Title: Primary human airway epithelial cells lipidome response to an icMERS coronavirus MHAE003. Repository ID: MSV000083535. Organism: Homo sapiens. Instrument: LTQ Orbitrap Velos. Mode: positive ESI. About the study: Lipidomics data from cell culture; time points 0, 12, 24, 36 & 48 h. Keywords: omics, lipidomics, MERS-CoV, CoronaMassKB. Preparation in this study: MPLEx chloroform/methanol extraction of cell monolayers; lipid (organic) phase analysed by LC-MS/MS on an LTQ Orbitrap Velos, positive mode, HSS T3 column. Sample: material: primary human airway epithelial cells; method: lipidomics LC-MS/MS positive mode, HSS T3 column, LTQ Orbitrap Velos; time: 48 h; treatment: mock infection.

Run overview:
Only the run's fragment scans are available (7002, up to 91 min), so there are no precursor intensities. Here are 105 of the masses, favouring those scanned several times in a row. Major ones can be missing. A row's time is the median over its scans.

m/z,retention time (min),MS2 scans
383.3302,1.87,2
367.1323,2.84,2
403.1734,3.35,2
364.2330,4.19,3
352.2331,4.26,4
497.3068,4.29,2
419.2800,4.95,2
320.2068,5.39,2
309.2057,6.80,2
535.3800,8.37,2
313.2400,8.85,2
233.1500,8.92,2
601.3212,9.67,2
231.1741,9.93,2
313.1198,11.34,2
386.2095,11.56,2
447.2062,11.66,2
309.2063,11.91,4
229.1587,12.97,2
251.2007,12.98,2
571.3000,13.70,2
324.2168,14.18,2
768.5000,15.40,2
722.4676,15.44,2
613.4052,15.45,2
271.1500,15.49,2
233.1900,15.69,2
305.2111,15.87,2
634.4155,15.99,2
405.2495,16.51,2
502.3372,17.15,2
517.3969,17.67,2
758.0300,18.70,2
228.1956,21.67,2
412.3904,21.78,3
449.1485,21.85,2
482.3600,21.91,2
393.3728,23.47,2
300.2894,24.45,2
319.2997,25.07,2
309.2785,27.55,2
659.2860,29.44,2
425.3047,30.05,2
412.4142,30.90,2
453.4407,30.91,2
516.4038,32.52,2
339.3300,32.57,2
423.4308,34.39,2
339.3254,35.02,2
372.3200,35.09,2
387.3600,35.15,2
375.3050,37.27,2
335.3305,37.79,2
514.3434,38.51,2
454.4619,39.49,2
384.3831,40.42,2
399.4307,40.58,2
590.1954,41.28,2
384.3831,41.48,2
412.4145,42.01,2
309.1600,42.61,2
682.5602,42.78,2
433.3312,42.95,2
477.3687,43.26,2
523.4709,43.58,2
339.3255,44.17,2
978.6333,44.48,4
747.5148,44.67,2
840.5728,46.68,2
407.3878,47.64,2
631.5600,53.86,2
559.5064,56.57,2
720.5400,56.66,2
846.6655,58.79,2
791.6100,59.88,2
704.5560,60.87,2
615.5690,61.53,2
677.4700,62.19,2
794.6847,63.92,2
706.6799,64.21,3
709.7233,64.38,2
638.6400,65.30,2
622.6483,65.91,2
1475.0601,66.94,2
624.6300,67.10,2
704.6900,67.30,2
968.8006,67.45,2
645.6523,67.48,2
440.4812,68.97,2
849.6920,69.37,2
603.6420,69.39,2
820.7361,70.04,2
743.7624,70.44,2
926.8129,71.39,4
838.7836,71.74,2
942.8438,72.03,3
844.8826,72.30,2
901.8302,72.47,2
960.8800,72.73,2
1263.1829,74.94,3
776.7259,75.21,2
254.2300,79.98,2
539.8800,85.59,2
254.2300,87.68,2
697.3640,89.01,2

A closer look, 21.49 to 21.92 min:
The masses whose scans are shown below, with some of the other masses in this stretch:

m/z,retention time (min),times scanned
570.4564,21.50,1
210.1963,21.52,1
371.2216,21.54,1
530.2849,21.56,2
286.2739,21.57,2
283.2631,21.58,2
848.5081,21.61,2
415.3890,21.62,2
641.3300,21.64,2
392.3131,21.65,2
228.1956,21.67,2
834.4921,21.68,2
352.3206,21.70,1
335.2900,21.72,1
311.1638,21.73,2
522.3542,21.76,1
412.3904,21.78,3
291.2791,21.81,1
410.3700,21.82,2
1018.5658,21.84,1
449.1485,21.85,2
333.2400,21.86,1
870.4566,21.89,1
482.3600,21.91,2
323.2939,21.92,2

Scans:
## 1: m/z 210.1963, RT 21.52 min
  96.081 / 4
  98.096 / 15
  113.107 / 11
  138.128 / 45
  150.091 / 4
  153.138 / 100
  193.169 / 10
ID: Likely formula C12H23N3 ([M+H]+, ion C12H24N3+).
Peak formulas, by exact mass:
96.081 C6H10N+
98.096 C6H12N+
113.107 C6H13N2+ (loss of C6H11N)
138.128 C9H16N+ (loss of C3H8N2)
153.138 C9H17N2+ (loss of C3H7N)
193.169 C12H21N2+ (loss of NH3)

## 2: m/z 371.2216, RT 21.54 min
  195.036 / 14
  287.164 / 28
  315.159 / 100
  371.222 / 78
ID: Ion formula probably C23H31O4+.
Peak formulas, by exact mass:
287.164 C18H23O3+ (loss of C5H8O)
315.159 C19H23O4+ (loss of C4H8)
371.222 C23H31O4+ (precursor)

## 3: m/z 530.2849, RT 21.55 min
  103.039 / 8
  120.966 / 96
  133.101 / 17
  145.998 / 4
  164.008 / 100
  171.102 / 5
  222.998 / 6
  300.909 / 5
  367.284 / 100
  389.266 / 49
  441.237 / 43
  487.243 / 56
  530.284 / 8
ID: Likely formula C24H46NO8P ([M+Na]+, ion C24H46NNaO8P+).
Chance of each structure for C24H46NO8P [M+Na]+:
CCCCCCCCC=CCCCCCCCC(=O)OCC(COP(=O)(O)OCCN)OC=O (in silico), p=7%
CCCCCCCCC=CCCCCCCCC(=O)OC(COC=O)COP(=O)(O)OCCN (in silico), p=5%
not listed, p=88%
Peak formulas, by exact mass:
103.039 C4H7O3+
133.101 C10H13+
145.998 C2H6NNaO3P+
164.008 C2H8NNaO4P+
171.102 C9H15O3+
222.998 C4H9NaO7P+
389.266 C22H38NaO4+
487.243 C22H41NaO8P+ (loss of C2H5N)
530.284 C24H46NNaO8P+ (precursor)

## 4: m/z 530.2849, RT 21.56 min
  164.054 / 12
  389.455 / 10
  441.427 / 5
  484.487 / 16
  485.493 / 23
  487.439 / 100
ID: Composition C24H46NNaO8P+; not identified further. This scan alone may not settle the call. Some main peaks are unassigned, so the spectrum may be mixed.

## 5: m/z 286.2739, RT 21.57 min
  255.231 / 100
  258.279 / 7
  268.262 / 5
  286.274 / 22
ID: Composition C17H36NO2+; not identified further. Likely class: Fatty Acyls.
Peak formulas, by exact mass:
255.231 C16H31O2+ (loss of CH5N)
258.279 C16H36NO+ (loss of CO)
268.262 C17H34NO+ (loss of H2O)
286.274 C17H36NO2+ (precursor)

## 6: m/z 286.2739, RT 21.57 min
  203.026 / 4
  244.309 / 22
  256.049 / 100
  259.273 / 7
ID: Composition C17H36NO2+; not identified further. Some main peaks are unassigned, so the spectrum may be mixed.

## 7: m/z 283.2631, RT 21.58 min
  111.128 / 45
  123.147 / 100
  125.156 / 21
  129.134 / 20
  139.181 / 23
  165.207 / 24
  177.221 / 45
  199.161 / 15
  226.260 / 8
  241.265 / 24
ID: Ion formula probably C18H35O2+. Some main peaks are unassigned, so the spectrum may be mixed.

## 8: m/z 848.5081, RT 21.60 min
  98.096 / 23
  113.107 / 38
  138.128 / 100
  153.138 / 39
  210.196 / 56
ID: By mass alone: 153.138 C9H17N2+, 138.128 C9H16N+, 113.107 C6H13N2+, 98.096 C6H12N+.

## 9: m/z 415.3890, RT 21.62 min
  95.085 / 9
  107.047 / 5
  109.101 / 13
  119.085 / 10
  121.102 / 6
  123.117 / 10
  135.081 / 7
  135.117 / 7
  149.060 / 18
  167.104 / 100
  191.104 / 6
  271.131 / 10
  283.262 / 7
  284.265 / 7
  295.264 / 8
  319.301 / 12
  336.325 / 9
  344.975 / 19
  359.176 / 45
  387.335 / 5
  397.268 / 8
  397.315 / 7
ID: By mass alone: 135.117 C10H15+, 135.081 C9H11O+, 123.117 C9H15+, 121.102 C9H13+, 119.085 C9H11+, 109.101 C8H13+, 95.085 C7H11+.

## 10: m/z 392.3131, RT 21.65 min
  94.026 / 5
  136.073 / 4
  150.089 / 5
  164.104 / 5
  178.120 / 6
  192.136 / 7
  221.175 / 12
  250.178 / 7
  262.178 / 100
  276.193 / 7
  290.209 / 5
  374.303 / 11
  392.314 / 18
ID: Ranked ion formulas (unconfirmed): C22H43NNaO3+, score 0.13. Precursor loses H2O to 374.303.

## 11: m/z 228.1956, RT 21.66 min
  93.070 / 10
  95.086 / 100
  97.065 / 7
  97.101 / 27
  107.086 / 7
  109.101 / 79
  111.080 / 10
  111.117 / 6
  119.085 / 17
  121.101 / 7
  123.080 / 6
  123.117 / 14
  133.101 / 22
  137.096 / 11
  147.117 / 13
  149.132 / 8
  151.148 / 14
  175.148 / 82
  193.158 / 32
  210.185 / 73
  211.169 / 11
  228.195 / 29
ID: Composition C13H26NO2+; not identified further.
Peak formulas, by exact mass:
93.070 C7H9+
95.086 C7H11+
97.065 C6H9O+
97.101 C7H13+
107.086 C8H11+
109.101 C8H13+
111.080 C7H11O+
111.117 C8H15+
119.085 C9H11+
121.101 C9H13+
123.080 C8H11O+
123.117 C9H15+
133.101 C10H13+
147.117 C11H15+
149.132 C11H17+
151.148 C11H19+ (loss of C2H7NO2)
175.148 C13H19+ (loss of 2 H2O + NH3)
193.158 C13H21O+ (loss of H2O + NH3)
210.185 C13H24NO+ (loss of H2O)
211.169 C13H23O2+ (loss of NH3)
228.195 C13H26NO2+ (precursor)

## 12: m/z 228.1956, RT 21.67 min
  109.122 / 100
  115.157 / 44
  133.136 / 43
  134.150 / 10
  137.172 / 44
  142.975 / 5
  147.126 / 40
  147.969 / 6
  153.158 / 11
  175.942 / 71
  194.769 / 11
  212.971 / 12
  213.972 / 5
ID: Composition C13H26NO2+; not identified further. Some main peaks are unassigned, so the spectrum may be mixed.

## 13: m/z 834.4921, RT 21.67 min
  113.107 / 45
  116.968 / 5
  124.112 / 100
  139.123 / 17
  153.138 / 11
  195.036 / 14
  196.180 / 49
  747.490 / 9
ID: By mass alone: 153.138 C9H17N2+, 139.123 C8H15N2+, 124.112 C8H14N+, 113.107 C6H13N2+.

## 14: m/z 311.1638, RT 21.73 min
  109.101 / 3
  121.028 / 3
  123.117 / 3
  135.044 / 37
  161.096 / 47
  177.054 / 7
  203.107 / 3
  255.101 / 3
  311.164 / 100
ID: C20H22O3, seen as [M+H]+. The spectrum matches Avobenzone, COc1ccc(C(=O)CC(=O)c2ccc(C(C)(C)C)cc2)cc1 (MSI level 2).
Peak formulas, by exact mass:
109.101 C8H13+
123.117 C9H15+
135.044 C8H7O2+ methylenedioxybenzyl or methoxybenzoyl
161.096 C11H13O+ (*C(=O)c1ccc(C(C)(C)C)cc1)
177.054 C10H9O3+ (*C(=O)CC(=O)c1ccc(OC)cc1)
203.107 C13H15O2+ (*C(=O)CC(=O)c1ccc(C(C)(C)C)cc1)
255.101 C16H15O3+ (*c1ccc(C(=O)CC(=O)c2ccc(OC)cc2)cc1)
311.164 C20H23O3+ (precursor)

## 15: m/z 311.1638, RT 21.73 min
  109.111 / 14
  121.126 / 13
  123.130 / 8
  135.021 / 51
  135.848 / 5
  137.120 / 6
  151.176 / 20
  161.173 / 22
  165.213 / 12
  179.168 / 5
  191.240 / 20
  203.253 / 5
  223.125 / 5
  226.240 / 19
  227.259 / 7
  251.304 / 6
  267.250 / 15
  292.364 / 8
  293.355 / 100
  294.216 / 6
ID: Composition C20H23O3+; not identified further. This scan alone may not settle the call. Some main peaks are unassigned, so the spectrum may be mixed.

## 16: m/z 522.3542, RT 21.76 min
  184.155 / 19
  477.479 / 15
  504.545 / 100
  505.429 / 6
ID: Composition C26H53NO7P+; not identified further. This scan alone may not settle the call. Some main peaks are unassigned, so the spectrum may be mixed.

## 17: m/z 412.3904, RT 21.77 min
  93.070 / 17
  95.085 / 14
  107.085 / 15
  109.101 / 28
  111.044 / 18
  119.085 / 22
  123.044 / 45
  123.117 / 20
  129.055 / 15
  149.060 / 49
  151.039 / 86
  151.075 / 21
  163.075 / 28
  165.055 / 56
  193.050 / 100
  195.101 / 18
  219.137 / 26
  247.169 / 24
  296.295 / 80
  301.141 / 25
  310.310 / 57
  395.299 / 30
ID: By mass alone: 129.055 C6H9O3+, 123.117 C9H15+, 119.085 C9H11+, 111.044 C6H7O2+, 109.101 C8H13+, 107.085 C8H11+, 95.085 C7H11+, 93.070 C7H9+.

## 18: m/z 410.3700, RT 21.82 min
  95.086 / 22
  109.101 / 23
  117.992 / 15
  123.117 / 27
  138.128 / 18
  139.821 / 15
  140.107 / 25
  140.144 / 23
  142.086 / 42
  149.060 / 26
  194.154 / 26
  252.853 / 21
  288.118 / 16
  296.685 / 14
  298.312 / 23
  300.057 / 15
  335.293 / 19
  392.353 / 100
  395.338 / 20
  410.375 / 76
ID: By mass alone: 140.144 C9H18N+, 138.128 C9H16N+, 123.117 C9H15+, 109.101 C8H13+, 95.086 C7H11+.

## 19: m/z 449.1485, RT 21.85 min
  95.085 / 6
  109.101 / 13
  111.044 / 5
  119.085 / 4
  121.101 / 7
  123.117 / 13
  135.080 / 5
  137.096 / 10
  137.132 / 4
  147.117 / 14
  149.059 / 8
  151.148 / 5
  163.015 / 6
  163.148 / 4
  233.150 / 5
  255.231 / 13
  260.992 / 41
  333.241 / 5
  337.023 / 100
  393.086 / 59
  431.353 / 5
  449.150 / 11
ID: Ion formula probably C19H31O8P2+.
Chance of each structure for C19H30O8P2 [M+H]+:
CC(C)(C)c1ccc(OP2(=O)OCC3(COP(=O)(O)OC3)CO2)c(C(C)(C)C)c1, p=30%
not listed, p=70%
Peak formulas, by exact mass:
95.085 C7H11+
109.101 C8H13+
111.044 C6H7O2+
119.085 C9H11+
121.101 C9H13+
123.117 C9H15+
135.080 C9H11O+
137.096 C9H13O+
137.132 C10H17+
147.117 C11H15+
149.059 C9H9O2+
151.148 C11H19+
163.015 C5H8O4P+
163.148 C12H19+
255.231 C16H31O2+
260.992 C5H11O8P2+
337.023 C11H15O8P2+
393.086 C15H23O8P2+ (loss of C4H8)
449.150 C19H31O8P2+ (precursor)

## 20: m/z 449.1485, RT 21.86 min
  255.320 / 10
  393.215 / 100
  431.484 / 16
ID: Ion formula probably C19H31O8P2+. This scan alone may not settle the call. Some main peaks are unassigned, so the spectrum may be mixed.

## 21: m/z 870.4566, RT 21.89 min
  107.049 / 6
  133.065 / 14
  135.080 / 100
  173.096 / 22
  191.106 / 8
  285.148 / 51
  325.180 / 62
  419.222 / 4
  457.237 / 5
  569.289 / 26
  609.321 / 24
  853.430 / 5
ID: Likely formula C54H60O9 ([M+NH4]+, ion C54H64NO9+). Likely class: Benzene and substituted derivatives.
Chance of each structure for C54H60O9 [M+NH4]+:
CC1(C)c2ccc(cc2)OCC(O)COc2ccc(cc2)C(C)(C)c2ccc(cc2)OCC(O)COc2ccc(cc2)C(C)(C)c2ccc(cc2)OCC(O)COc2ccc1cc2, p=16%
CC(C)(c1ccc(O)cc1)c1ccc(OCC(O)COc2ccc(C(C)(C)c3ccc(OCC(O)COc4ccc(C(C)(C)c5ccc(OCC6CO6)cc5)cc4)cc3)cc2)cc1 (in silico), p=6%
C=C(C)c1ccccc1OCC(O)COc1ccc(C(C)(C)c2ccc(OCC(O)COc3ccc(C(C)(C)c4ccc(OCC(O)COc5ccccc5)cc4)cc3)cc2)cc1 (in silico), p=3%
not listed, p=75%
Peak formulas, by exact mass:
107.049 C7H7O+
133.065 C9H9O+
135.080 C9H11O+
173.096 C12H13O+
191.106 C12H15O2+
285.148 C18H21O3+
325.180 C21H25O3+
419.222 C27H31O4+
457.237 C30H33O4+
569.289 C36H41O6+
609.321 C39H45O6+
853.430 C54H61O9+ (loss of NH3)

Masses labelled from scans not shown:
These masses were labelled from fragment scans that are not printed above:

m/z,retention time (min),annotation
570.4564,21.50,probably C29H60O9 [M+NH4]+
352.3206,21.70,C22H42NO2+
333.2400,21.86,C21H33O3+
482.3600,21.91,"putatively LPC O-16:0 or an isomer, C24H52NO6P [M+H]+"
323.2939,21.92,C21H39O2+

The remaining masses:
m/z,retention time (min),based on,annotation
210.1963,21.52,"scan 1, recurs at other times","probably C12H23N3 [M+H]+ (perhaps background, or a peak's tail)"
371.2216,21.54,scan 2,tentatively C23H31O4+
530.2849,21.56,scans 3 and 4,probably C24H46NO8P [M+Na]+
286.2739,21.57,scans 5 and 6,C17H36NO2+
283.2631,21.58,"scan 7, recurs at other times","tentatively C18H35O2+ (the spectrum may be mixed) (perhaps background, or a peak's tail)"
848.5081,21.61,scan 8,no label
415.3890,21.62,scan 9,no label
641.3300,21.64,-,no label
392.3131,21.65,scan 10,no label
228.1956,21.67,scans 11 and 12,C13H26NO2+
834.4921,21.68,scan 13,no label
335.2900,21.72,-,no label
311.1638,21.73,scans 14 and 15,"putatively Avobenzone, C20H22O3 [M+H]+"
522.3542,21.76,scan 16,probably C26H53NO7P+ (the spectrum may be mixed)
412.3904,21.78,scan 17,no label
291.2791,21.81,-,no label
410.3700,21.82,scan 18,no label
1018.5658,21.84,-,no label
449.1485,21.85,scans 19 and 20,tentatively C19H31O8P2+
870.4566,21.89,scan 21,probably C54H60O9 [M+NH4]+